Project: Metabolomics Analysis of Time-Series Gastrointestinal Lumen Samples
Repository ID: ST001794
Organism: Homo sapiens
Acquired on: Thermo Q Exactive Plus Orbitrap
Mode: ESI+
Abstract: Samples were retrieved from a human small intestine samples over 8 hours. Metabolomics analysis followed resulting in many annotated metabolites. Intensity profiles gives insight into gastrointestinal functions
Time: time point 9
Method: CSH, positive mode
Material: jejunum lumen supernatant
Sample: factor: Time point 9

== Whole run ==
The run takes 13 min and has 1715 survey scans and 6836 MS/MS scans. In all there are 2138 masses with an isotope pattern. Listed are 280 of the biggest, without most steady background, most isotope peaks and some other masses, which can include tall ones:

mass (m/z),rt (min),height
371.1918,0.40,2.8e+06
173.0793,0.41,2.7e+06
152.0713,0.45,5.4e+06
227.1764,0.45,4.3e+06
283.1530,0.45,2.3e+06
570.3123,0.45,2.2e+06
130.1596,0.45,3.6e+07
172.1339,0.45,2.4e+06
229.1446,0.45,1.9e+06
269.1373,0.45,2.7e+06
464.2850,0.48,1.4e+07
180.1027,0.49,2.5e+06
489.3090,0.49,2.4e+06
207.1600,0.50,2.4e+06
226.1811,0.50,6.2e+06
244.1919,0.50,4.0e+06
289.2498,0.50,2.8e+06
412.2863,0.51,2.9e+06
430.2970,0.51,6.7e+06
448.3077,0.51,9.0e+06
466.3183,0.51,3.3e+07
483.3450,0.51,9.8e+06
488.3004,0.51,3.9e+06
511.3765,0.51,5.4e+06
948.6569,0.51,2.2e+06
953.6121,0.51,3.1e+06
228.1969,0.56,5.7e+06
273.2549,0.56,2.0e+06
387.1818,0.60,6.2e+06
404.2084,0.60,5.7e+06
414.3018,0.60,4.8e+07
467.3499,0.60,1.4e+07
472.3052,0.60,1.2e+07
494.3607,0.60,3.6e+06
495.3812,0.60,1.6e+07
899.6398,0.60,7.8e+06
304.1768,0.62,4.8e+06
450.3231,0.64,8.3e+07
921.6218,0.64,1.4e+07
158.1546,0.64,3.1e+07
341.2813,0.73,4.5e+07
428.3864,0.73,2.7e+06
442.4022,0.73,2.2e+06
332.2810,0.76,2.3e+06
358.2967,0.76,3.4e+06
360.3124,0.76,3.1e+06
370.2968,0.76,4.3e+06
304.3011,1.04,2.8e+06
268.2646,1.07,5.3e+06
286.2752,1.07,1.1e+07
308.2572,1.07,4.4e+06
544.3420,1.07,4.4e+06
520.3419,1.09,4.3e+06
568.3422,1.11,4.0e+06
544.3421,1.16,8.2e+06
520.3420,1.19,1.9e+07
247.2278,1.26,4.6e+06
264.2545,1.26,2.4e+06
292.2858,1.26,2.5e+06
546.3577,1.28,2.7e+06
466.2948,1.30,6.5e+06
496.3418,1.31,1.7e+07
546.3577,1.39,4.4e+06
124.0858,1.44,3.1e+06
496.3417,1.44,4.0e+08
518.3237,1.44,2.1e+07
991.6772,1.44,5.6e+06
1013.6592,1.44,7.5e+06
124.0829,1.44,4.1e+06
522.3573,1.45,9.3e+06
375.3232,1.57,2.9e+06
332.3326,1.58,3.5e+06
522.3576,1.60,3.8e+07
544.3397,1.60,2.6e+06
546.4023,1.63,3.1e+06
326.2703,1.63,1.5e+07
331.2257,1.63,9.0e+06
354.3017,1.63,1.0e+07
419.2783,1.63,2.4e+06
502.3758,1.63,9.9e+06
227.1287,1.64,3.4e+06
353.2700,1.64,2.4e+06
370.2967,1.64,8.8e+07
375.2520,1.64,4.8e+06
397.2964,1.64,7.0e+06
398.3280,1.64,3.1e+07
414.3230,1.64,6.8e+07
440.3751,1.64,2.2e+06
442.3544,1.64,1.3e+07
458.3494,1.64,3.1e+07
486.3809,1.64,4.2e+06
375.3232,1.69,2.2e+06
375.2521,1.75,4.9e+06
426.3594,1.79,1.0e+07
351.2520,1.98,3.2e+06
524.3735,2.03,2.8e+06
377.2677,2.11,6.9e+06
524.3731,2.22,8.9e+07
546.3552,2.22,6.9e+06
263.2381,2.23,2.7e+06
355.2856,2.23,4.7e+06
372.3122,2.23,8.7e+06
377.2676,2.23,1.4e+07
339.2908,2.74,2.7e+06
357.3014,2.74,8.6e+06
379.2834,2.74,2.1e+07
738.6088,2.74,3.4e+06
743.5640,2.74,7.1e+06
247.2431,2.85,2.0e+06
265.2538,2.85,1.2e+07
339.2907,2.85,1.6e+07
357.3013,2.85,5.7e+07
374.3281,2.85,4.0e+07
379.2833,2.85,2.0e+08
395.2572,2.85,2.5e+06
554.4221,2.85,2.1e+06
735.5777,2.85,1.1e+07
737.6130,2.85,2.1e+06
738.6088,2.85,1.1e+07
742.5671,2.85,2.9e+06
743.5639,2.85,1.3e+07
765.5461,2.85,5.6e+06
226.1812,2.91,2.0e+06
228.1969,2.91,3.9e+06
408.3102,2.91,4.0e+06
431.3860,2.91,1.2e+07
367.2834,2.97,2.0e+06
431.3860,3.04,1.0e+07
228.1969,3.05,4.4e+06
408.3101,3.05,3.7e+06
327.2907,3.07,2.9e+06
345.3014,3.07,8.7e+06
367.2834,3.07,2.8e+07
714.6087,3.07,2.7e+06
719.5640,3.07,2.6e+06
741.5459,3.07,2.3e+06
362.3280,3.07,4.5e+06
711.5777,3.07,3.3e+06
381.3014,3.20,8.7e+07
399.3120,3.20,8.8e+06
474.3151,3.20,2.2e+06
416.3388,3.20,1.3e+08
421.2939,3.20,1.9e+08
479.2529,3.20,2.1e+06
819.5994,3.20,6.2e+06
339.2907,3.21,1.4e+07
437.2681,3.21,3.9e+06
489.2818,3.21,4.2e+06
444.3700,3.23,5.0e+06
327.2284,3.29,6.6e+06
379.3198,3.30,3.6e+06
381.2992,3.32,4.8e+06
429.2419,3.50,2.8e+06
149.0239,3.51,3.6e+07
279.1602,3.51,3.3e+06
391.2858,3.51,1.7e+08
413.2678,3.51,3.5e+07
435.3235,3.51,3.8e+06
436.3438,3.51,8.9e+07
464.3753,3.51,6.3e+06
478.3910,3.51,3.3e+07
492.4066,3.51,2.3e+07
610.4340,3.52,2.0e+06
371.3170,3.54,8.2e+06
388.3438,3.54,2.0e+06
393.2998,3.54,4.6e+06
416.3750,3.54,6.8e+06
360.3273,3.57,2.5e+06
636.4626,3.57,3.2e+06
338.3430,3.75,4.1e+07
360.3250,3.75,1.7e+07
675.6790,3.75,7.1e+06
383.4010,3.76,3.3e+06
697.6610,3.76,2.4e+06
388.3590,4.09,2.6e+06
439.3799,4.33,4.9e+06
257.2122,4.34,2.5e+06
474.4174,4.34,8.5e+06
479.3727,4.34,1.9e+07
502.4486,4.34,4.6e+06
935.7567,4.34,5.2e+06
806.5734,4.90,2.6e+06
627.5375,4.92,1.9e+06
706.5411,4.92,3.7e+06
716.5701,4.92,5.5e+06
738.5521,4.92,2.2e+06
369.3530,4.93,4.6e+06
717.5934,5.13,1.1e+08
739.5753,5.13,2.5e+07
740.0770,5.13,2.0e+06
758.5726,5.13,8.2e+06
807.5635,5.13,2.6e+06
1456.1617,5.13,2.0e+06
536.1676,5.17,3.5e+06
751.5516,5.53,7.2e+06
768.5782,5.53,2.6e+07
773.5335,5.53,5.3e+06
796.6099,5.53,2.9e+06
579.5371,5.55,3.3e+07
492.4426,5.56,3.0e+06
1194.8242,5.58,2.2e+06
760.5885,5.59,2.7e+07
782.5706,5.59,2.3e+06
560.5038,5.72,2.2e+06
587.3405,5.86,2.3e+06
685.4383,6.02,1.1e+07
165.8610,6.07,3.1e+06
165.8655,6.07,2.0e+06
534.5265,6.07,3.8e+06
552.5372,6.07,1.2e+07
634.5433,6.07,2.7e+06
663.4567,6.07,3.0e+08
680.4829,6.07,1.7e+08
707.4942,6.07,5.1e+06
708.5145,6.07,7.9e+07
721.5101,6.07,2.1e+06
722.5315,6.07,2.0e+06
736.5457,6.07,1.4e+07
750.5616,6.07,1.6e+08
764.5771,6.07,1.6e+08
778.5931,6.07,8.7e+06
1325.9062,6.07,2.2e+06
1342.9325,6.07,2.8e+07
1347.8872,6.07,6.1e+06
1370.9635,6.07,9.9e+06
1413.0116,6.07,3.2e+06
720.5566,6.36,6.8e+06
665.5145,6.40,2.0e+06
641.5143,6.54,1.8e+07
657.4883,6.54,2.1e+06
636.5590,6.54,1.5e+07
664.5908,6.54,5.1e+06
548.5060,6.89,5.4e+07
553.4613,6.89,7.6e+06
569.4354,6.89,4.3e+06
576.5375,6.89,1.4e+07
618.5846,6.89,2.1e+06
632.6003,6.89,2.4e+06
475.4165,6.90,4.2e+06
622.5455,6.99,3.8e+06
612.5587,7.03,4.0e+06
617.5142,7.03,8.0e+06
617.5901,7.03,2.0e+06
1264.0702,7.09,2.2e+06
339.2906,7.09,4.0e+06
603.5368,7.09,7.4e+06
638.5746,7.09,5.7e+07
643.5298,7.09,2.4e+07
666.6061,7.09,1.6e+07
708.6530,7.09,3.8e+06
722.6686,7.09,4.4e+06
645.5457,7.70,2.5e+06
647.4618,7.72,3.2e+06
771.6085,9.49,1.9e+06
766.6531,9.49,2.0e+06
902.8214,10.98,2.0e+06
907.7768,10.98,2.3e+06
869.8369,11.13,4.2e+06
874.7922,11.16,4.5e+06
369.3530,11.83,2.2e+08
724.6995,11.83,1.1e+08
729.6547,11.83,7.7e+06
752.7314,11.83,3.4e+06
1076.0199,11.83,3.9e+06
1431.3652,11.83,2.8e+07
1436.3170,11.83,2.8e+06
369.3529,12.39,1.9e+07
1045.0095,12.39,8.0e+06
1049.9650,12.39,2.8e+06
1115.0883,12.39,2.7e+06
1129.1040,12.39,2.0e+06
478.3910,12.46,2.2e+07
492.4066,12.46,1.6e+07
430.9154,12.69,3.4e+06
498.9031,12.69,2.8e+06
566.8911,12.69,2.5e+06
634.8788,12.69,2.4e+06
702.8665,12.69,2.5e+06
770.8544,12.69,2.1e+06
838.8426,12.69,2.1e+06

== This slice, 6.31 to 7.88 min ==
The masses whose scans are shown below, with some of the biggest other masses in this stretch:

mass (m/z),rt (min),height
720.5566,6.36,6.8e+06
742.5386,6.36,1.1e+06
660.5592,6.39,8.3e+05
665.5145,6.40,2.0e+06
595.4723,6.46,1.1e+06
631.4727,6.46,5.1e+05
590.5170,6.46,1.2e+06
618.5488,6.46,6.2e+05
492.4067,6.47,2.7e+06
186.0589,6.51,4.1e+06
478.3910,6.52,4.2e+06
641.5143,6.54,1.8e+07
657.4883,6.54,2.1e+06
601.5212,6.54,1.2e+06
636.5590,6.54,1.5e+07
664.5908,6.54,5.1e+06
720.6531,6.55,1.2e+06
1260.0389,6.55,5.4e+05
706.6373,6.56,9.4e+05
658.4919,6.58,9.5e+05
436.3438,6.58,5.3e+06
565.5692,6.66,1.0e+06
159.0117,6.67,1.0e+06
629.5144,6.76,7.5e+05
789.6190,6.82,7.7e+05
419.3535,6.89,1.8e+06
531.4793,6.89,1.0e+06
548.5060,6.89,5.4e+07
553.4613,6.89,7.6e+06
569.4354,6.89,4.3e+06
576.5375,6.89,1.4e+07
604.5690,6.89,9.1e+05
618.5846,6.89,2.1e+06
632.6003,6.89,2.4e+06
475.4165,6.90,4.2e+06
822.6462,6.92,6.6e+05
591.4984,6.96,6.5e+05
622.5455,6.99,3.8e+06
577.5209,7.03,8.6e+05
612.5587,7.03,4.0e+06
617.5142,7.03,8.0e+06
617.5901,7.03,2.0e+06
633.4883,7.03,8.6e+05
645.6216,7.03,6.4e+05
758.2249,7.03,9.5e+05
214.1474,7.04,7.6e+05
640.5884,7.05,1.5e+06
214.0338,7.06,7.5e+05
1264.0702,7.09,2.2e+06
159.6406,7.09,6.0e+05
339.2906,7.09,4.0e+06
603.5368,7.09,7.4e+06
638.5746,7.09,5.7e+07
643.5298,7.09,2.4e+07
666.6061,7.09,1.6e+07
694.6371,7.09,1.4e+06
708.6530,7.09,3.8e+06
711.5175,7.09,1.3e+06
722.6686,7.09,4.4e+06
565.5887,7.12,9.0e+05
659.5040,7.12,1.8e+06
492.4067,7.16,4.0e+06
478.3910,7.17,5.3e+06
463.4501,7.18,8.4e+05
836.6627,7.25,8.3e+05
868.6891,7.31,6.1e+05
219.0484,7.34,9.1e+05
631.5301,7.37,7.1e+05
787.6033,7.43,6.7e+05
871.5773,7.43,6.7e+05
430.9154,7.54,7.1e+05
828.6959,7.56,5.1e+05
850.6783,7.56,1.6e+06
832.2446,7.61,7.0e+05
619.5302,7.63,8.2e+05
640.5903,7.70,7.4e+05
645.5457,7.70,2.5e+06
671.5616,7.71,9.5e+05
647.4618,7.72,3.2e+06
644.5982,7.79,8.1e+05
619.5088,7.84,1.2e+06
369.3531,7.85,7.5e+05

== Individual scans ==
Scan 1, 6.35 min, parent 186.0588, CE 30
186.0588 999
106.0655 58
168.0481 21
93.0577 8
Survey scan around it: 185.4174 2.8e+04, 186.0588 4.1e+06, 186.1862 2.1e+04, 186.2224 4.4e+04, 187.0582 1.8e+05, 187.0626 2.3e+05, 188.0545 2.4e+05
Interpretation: Ion formula probably C8H12NO2S+. This spectrum alone may not be enough to confirm it.
Peak assignments:
  m/z 93.0577 C6H7N+•
  m/z 106.0655 C7H8N+
  m/z 168.0481 C8H10NOS+
  m/z 186.0588 precursor

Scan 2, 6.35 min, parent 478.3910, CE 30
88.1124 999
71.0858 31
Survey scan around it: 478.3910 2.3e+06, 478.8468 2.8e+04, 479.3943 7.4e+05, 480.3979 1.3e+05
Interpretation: Ion formula probably C29H52NO4+.
Peak assignments:
  m/z 88.1124 C5H14N+

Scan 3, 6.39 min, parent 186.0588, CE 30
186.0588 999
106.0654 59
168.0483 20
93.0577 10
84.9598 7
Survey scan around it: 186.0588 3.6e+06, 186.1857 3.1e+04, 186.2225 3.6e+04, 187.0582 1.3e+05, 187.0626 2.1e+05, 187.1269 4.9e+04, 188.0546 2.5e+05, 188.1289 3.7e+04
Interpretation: Ion formula probably C8H12NO2S+. This spectrum alone may not be enough to confirm it.
Peak assignments:
  m/z 93.0577 C6H7N+•
  m/z 106.0654 C7H8N+
  m/z 168.0483 C8H10NOS+
  m/z 186.0588 precursor

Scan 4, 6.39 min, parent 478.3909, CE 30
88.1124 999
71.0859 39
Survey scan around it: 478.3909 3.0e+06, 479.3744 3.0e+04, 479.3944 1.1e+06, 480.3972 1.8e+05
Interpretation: Ion formula probably C29H52NO4+.
Peak assignments:
  m/z 88.1124 C5H14N+

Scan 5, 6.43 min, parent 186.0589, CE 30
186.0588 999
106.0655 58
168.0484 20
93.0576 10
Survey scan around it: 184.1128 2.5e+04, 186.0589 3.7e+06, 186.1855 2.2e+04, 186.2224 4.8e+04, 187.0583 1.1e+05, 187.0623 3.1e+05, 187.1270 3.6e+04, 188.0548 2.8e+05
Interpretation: Ion formula probably C8H12NO2S+. This spectrum alone may not be enough to confirm it.
Peak assignments:
  m/z 93.0576 C6H7N+•
  m/z 106.0655 C7H8N+
  m/z 168.0484 C8H10NOS+
  m/z 186.0588 precursor

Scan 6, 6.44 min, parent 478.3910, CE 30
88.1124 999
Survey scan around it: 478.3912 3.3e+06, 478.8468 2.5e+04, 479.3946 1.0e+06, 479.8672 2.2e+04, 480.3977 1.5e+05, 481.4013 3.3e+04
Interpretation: Ion formula probably C29H52NO4+.
Peak assignments:
  m/z 88.1124 C5H14N+

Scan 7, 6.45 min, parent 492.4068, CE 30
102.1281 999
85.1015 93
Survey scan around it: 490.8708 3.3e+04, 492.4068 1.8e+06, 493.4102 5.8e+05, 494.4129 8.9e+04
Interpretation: Ion formula probably C30H54NO4+.
Peak assignments:
  m/z 85.1015 C6H13+
  m/z 102.1281 C6H16N+

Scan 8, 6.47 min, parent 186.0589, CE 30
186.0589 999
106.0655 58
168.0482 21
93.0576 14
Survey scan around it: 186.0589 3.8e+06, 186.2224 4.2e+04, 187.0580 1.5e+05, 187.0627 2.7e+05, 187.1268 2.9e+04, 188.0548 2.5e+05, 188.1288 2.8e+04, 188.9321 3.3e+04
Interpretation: Ion formula probably C8H12NO2S+. This spectrum alone may not be enough to confirm it.
Peak assignments:
  m/z 93.0576 C6H7N+•
  m/z 106.0655 C7H8N+
  m/z 168.0482 C8H10NOS+
  m/z 186.0589 precursor

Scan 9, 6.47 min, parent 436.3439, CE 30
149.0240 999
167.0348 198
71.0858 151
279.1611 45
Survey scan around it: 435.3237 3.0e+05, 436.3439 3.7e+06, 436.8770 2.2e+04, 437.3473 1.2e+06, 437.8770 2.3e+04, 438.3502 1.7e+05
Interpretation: C26H46NO4+; most likely C26H42O4 as [M+NH4]+. No structure assigned. Likely class: Benzene and substituted derivatives.
Structure candidates for C26H42O4 [M+NH4]+, most likely first:
  Dinonyl phthalate, CCCCCCCCCOC(=O)c1ccccc1C(=O)OCCCCCCCCC: 11%
  Octyl decyl phthalate, CCCCCCCCCCOC(=O)c1ccccc1C(=O)OCCCCCCCC: 5%
  1-O-heptyl 2-O-undecyl benzene-1,2-dicarboxylate, CCCCCCCCCCCOC(=O)c1ccccc1C(=O)OCCCCCCC: 4%
  bis(2-ethylheptyl) benzene-1,2-dicarboxylate, CCCCCC(CC)COC(=O)c1ccccc1C(=O)OCC(CC)CCCCC: 3%
  not listed: 77%
Peak assignments:
  m/z 71.0858 C5H11+
  m/z 149.0240 C8H5O3+
  m/z 167.0348 C8H7O4+
  m/z 279.1611 C16H23O4+

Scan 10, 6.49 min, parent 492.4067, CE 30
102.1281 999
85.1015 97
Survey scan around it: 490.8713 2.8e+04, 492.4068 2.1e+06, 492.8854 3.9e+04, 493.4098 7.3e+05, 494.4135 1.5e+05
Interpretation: Ion formula probably C30H54NO4+.
Peak assignments:
  m/z 85.1015 C6H13+

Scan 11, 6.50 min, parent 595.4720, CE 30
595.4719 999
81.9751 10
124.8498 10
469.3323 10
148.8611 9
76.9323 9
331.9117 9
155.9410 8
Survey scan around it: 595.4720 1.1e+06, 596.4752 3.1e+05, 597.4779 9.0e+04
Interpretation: The ion is C37H64NaO4+. Another ion of the same compound would help confirm this.

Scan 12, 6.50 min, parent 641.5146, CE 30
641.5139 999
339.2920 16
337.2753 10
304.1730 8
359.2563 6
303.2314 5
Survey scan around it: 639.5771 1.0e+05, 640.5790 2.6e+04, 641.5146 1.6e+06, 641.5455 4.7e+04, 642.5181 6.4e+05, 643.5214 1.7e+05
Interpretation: Ion formula probably C39H70NaO5+.

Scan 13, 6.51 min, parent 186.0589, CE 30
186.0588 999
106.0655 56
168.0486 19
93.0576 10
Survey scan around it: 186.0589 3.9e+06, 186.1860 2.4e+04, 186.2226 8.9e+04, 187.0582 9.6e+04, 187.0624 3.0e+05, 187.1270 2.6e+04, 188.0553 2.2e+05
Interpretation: Ion formula probably C8H12NO2S+. This spectrum alone may not be enough to confirm it.
Peak assignments:
  m/z 93.0576 C6H7N+•
  m/z 106.0655 C7H8N+
  m/z 168.0486 C8H10NOS+
  m/z 186.0588 precursor

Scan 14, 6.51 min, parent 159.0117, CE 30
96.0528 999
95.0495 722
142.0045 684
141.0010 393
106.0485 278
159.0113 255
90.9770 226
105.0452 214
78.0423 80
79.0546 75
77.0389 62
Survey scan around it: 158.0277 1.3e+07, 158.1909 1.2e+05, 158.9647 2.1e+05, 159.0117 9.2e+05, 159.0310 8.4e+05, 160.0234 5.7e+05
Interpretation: The ion is C6H7O3S+. Some main peaks are unassigned, so the spectrum may be mixed. The spectrum may be mixed.

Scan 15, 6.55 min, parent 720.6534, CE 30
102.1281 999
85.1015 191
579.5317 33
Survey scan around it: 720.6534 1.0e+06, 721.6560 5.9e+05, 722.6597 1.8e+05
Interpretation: Fragments with one fitting formula: 102.1281 C6H16N+, 85.1015 C6H13+. Candidate ion formulas, none certain: C45H86NO5+ 0.76. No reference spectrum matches.

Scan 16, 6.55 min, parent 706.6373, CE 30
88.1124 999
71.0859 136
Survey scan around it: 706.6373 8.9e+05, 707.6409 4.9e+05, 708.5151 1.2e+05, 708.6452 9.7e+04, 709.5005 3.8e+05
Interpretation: Fragments with one fitting formula: 88.1124 C5H14N+, 71.0859 C5H11+. Candidate ion formulas, none certain: C44H84NO5+ 0.87. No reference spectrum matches.

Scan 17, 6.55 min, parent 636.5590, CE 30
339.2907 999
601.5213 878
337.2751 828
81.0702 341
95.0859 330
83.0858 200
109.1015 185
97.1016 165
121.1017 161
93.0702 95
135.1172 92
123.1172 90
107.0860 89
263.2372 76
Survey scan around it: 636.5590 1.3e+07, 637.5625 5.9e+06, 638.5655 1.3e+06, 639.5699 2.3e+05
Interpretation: Comes out with scan 12, and the two masses fit one molecule, C39H70O5, as [M+Na]+ there and [M+NH4]+ here. [M+NH4]+ of DG 18:1_18:2, C39H70O5 (rule-based lipid annotation).
Peak assignments:
  m/z 81.0702 C6H9+
  m/z 83.0858 C6H11+
  m/z 93.0702 C7H9+
  m/z 95.0859 C7H11+
  m/z 97.1016 C7H13+
  m/z 107.0860 C8H11+
  m/z 109.1015 C8H13+
  m/z 121.1017 C9H13+
  m/z 123.1172 C9H15+
  m/z 135.1172 C10H15+
  m/z 263.2372 C18H31O+
  m/z 337.2751 C21H37O3+
  m/z 339.2907 C21H39O3+
  m/z 601.5213 C39H69O4+

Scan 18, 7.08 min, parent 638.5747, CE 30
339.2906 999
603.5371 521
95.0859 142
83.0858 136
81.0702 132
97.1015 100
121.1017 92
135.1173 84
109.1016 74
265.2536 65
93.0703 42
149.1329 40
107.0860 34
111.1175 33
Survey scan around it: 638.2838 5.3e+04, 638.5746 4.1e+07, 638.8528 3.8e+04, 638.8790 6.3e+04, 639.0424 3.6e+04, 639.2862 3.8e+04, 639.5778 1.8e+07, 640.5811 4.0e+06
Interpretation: DG 18:1_18:1, C39H72O5, [M+NH4]+; diacylglycerol by its class-specific fragments.
Peak assignments:
  m/z 81.0702 C6H9+
  m/z 83.0858 C6H11+
  m/z 93.0703 C7H9+
  m/z 95.0859 C7H11+
  m/z 97.1015 C7H13+
  m/z 109.1016 C8H13+
  m/z 121.1017 C9H13+
  m/z 135.1173 C10H15+
  m/z 265.2536 C18H33O+
  m/z 339.2906 C21H39O3+
  m/z 603.5371 C39H71O4+

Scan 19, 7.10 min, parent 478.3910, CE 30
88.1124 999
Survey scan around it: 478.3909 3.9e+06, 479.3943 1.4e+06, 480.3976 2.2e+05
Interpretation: Ion formula probably C29H52NO4+.
Peak assignments:
  m/z 88.1124 C5H14N+

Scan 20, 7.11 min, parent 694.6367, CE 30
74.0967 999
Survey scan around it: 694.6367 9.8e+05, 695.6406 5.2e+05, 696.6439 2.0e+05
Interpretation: Ion formula probably C43H84NO5+.
Peak assignments:
  m/z 74.0967 C4H12N+

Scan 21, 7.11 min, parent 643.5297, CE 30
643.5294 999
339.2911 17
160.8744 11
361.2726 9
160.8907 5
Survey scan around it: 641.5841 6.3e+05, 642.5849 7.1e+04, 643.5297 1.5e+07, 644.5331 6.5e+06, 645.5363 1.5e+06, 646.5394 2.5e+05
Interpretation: Appears at about the same time as scan 18, and together they fit one molecule, C39H72O5, as [M+NH4]+ there and [M+Na]+ here. The ion is then C39H72NaO5+.
Peak assignments:
  m/z 339.2911 C21H39O3+
  m/z 361.2726 C21H38NaO3+
  m/z 643.5294 precursor

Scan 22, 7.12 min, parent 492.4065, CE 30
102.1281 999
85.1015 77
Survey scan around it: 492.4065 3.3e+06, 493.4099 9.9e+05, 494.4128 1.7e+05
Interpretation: Ion formula probably C30H54NO4+.
Peak assignments:
  m/z 85.1015 C6H13+

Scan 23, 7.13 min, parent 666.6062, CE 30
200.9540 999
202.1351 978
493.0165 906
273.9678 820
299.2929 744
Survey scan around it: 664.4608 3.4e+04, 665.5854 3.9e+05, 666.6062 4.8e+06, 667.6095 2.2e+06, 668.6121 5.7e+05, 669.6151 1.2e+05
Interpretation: Ion formula probably C41H80NO5+. A better scan would help confirm this. Some main peaks are unassigned, so the spectrum may be mixed.

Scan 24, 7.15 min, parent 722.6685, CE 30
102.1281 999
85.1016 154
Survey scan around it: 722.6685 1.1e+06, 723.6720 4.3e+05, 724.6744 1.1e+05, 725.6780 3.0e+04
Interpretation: Ion formula probably C45H88NO5+.
Peak assignments:
  m/z 85.1016 C6H13+
  m/z 102.1281 C6H16N+

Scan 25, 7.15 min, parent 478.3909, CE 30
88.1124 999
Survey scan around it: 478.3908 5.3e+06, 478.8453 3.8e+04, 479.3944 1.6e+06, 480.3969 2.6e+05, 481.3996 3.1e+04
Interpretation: Ion formula probably C29H52NO4+.
Peak assignments:
  m/z 88.1124 C5H14N+

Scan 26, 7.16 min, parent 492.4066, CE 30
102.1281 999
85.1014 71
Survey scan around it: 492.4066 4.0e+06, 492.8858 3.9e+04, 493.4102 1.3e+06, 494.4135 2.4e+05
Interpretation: Ion formula probably C30H54NO4+.
Peak assignments:
  m/z 85.1014 C6H13+
  m/z 102.1281 C6H16N+

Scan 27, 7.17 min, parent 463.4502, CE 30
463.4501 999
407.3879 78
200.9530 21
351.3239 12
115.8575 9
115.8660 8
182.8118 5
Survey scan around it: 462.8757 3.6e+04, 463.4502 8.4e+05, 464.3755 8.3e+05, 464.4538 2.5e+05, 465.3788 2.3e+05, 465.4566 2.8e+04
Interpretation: [M+H]+ of C27H54N6; best candidate, uncertain: CCCCN(CCCC)c1nc(N(CCCC)CCCC)nc(N(CCCC)CCCC)n1. A better scan would help confirm this.
Structure candidates for C27H54N6 [M+H]+, most likely first:
  CCCCN(CCCC)c1nc(N(CCCC)CCCC)nc(N(CCCC)CCCC)n1: 60%
  not listed: 40%
Peak assignments:
  m/z 351.3239 C19H39N6+
  m/z 407.3879 C23H47N6+
  m/z 463.4501 precursor

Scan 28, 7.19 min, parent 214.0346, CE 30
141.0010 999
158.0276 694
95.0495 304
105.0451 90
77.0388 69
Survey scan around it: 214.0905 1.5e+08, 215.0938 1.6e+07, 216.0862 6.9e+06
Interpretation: No formula scored well. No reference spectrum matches. The spectrum may be mixed.

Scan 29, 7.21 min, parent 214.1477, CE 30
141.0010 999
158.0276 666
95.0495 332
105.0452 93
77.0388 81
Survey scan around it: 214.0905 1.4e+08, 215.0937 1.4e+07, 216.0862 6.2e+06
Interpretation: No formula scored well. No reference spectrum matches. The spectrum may be mixed.

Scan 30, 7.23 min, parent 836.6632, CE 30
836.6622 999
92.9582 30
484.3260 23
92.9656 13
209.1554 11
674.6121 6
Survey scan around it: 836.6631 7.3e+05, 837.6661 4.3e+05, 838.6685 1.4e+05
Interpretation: The ion is C47H91NNaO9+. Another ion of the same compound would help confirm this.

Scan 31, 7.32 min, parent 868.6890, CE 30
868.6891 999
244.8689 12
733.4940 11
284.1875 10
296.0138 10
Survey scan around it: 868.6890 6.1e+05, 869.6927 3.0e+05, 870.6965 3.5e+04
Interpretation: The ion is C48H95NNaO10+. Another ion of the same compound would help confirm this.

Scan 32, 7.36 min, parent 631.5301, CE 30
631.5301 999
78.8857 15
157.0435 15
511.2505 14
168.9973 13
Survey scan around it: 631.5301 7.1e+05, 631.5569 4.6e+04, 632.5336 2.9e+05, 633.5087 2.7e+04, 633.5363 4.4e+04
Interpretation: The ion is C38H72NaO5+. Another ion of the same compound would help confirm this.

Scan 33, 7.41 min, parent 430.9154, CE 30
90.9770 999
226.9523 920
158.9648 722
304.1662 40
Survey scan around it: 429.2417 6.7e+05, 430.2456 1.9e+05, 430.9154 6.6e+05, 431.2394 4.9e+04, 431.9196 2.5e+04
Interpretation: Likely salt cluster ion.

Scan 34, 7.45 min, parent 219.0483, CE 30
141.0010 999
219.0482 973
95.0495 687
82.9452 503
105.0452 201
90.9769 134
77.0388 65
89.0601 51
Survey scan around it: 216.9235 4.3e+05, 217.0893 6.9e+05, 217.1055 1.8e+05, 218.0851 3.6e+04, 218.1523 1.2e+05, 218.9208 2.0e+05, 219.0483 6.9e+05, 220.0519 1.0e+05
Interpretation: Likely Diphenylsulfone, O=S(=O)(c1ccccc1)c1ccccc1 (C12H10O2S, [M+H]+). Likely class: Benzene and substituted derivatives.
Structure candidates for C12H10O2S [M+H]+, most likely first:
  Diphenylsulfone, O=S(=O)(c1ccccc1)c1ccccc1: 86%
  not listed: 14%
Peak assignments:
  m/z 77.0388 C6H5+ phenyl
  m/z 95.0495 C6H7O+
  m/z 141.0010 C6H5O2S+ (piece *S(=O)(=O)c1ccccc1)
  m/z 219.0482 precursor

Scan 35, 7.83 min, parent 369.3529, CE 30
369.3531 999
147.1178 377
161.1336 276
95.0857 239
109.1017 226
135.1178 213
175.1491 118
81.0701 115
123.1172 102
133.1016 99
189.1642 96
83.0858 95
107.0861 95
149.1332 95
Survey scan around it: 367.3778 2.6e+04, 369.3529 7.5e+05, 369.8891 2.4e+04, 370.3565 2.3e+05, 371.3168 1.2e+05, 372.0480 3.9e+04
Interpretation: Tentatively 5-beta-cholestan-3-beta,6-beta-diol, CC(C)CCCC(C)C1CCC2C3CC(O)C4CC(O)CCC4(C)C3CCC12C or a related isomer (C27H48O2, [M+H-2H2O]+). Likely class: Steroids and steroid derivatives.
Peak assignments:
  m/z 81.0701 C6H9+
  m/z 83.0858 C6H11+
  m/z 95.0857 C7H11+
  m/z 107.0861 C8H11+
  m/z 109.1017 C8H13+
  m/z 123.1172 C9H15+
  m/z 133.1016 C10H13+
  m/z 135.1178 C10H15+
  m/z 147.1178 C11H15+
  m/z 149.1332 C11H17+
  m/z 161.1336 C12H17+
  m/z 175.1491 C13H19+
  m/z 189.1642 C14H21+
  m/z 369.3531 precursor

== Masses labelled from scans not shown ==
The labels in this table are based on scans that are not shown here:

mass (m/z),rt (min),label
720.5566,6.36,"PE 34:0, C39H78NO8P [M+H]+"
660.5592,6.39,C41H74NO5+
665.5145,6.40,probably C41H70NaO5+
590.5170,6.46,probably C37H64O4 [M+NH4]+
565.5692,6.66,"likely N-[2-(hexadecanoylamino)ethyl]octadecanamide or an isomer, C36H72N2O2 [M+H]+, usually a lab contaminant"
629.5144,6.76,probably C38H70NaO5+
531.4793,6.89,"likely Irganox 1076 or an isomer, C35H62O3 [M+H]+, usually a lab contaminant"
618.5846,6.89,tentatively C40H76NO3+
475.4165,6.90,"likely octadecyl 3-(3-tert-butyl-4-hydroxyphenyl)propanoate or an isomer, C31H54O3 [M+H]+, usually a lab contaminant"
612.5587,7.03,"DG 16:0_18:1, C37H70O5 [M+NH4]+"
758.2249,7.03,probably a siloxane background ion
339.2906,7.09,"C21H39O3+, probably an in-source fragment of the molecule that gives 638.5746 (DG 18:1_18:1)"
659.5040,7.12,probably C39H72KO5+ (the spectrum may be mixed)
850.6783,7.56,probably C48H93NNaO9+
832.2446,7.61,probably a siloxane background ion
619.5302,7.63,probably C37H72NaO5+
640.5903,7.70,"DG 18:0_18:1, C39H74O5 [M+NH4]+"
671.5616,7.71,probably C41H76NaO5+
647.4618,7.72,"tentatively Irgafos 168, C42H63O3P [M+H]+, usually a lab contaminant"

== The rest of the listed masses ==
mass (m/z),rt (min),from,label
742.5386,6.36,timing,probably [M+Na]+ of the molecule that gives 720.5566 (PE 34:0)
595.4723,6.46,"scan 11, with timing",probably [M+Na]+ of the molecule that gives 590.5170 (C37H64O4)
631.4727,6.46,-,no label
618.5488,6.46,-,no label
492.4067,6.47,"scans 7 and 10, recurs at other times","tentatively C30H54NO4+ (perhaps background, or a peak's tail)"
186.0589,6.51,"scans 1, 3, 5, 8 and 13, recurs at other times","tentatively C8H12NO2S+ (perhaps background, or a peak's tail)"
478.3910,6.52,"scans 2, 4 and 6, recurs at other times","tentatively C29H52NO4+ (perhaps background, or a peak's tail)"
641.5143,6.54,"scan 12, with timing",probably [M+Na]+ of the molecule that gives 636.5590 (DG 18:1_18:2)
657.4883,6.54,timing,probably [M+K]+ of the molecule that gives 636.5590 (DG 18:1_18:2)
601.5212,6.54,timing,probably [M+H-H2O]+ of the molecule that gives 636.5590 (DG 18:1_18:2)
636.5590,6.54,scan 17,"DG 18:1_18:2, C39H70O5 [M+NH4]+"
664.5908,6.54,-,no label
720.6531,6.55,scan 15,no label
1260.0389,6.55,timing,probably [2M+Na]+ of the molecule that gives 636.5590 (DG 18:1_18:2)
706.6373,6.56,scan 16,no label
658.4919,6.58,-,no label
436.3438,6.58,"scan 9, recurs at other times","probably C26H42O4 [M+NH4]+ (perhaps background, or a peak's tail)"
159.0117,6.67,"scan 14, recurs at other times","probably C6H7O3S+ (the spectrum may be mixed) (perhaps background, or a peak's tail)"
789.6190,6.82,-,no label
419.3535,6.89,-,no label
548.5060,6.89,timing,"probably [M+NH4]+ of the molecule that gives 531.4793 (likely Irganox 1076 or an isomer), usually a lab contaminant"
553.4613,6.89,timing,"probably [M+Na]+ of the molecule that gives 531.4793 (likely Irganox 1076 or an isomer), usually a lab contaminant"
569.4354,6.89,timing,"probably [M+K]+ of the molecule that gives 531.4793 (likely Irganox 1076 or an isomer), usually a lab contaminant"
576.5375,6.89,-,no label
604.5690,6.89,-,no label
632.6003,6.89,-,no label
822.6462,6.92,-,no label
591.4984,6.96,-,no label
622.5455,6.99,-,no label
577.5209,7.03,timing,probably [M+H-H2O]+ of the molecule that gives 612.5587 (DG 16:0_18:1)
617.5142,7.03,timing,probably [M+Na]+ of the molecule that gives 612.5587 (DG 16:0_18:1)
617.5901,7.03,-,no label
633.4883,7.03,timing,probably [M+K]+ of the molecule that gives 612.5587 (DG 16:0_18:1)
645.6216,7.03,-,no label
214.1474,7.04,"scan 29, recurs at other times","no label (perhaps background, or a peak's tail)"
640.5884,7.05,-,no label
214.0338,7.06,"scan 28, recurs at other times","no label (perhaps background, or a peak's tail)"
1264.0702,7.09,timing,probably [2M+Na]+ of the molecule that gives 638.5746 (DG 18:1_18:1)
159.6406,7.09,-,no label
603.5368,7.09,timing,probably [M+H-H2O]+ of the molecule that gives 638.5746 (DG 18:1_18:1)
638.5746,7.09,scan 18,"DG 18:1_18:1, C39H72O5 [M+NH4]+"
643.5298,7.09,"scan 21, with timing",probably [M+Na]+ of the molecule that gives 638.5746 (DG 18:1_18:1)
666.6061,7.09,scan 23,tentatively C41H80NO5+ (the spectrum may be mixed)
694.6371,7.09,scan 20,tentatively C43H84NO5+
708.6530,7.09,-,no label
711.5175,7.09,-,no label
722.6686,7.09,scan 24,tentatively C45H88NO5+
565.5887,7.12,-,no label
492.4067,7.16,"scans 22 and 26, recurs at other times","tentatively C30H54NO4+ (perhaps background, or a peak's tail)"
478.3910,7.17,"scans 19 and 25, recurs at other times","tentatively C29H52NO4+ (perhaps background, or a peak's tail)"
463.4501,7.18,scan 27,"tentatively CCCCN(CCCC)c1nc(N(CCCC)CCCC)nc(N(CCCC)CCCC)n1, C27H54N6 [M+H]+"
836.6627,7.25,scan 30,probably C47H91NNaO9+
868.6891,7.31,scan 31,probably C48H95NNaO10+
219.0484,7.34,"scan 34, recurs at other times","likely Diphenylsulfone, C12H10O2S [M+H]+, usually a lab contaminant (perhaps background, or a peak's tail)"
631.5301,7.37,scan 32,probably C38H72NaO5+
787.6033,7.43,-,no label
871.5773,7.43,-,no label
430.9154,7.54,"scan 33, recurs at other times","probably a salt cluster ion (perhaps background, or a peak's tail)"
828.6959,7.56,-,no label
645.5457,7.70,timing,probably [M+Na]+ of the molecule that gives 640.5903 (DG 18:0_18:1)
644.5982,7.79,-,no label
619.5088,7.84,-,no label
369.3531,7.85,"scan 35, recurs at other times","tentatively 5-beta-cholestan-3-beta,6-beta-diol or an isomer, C27H48O2 [M+H-2H2O]+ (perhaps background, or a peak's tail)"

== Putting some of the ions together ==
- At 6.36 min, 2 masses probably come from one molecule, PE 34:0 (C39H78NO8P): 720.5566 [M+H]+ and 742.5386 [M+Na]+.
- At 6.46 min, 2 masses probably come from one molecule, C37H64O4: 590.5170 [M+NH4]+ and 595.4723 [M+Na]+.
- At 6.54 min, 5 masses probably come from one molecule, DG 18:1_18:2 (C39H70O5): 636.5590 [M+NH4]+, 641.5143 [M+Na]+, 657.4883 [M+K]+, 601.5212 [M+H-H2O]+ and 1260.0389 [2M+Na]+.
- At 6.89 min, 4 masses probably come from one molecule, likely Irganox 1076 or an isomer (C35H62O3), usually a lab contaminant: 531.4793 [M+H]+, 553.4613 [M+Na]+, 548.5060 [M+NH4]+ and 569.4354 [M+K]+.
- At 7.03 min, 4 masses probably come from one molecule, DG 16:0_18:1 (C37H70O5): 612.5587 [M+NH4]+, 617.5142 [M+Na]+, 633.4883 [M+K]+ and 577.5209 [M+H-H2O]+.
- At 7.09 min, 5 masses probably come from one molecule, DG 18:1_18:1 (C39H72O5): 638.5746 [M+NH4]+, 643.5298 [M+Na]+, 603.5368 [M+H-H2O]+, 1264.0702 [2M+Na]+ and 339.2906 fragment.
- At 7.70 min, 2 masses probably come from one molecule, DG 18:0_18:1 (C39H74O5): 640.5903 [M+NH4]+ and 645.5457 [M+Na]+.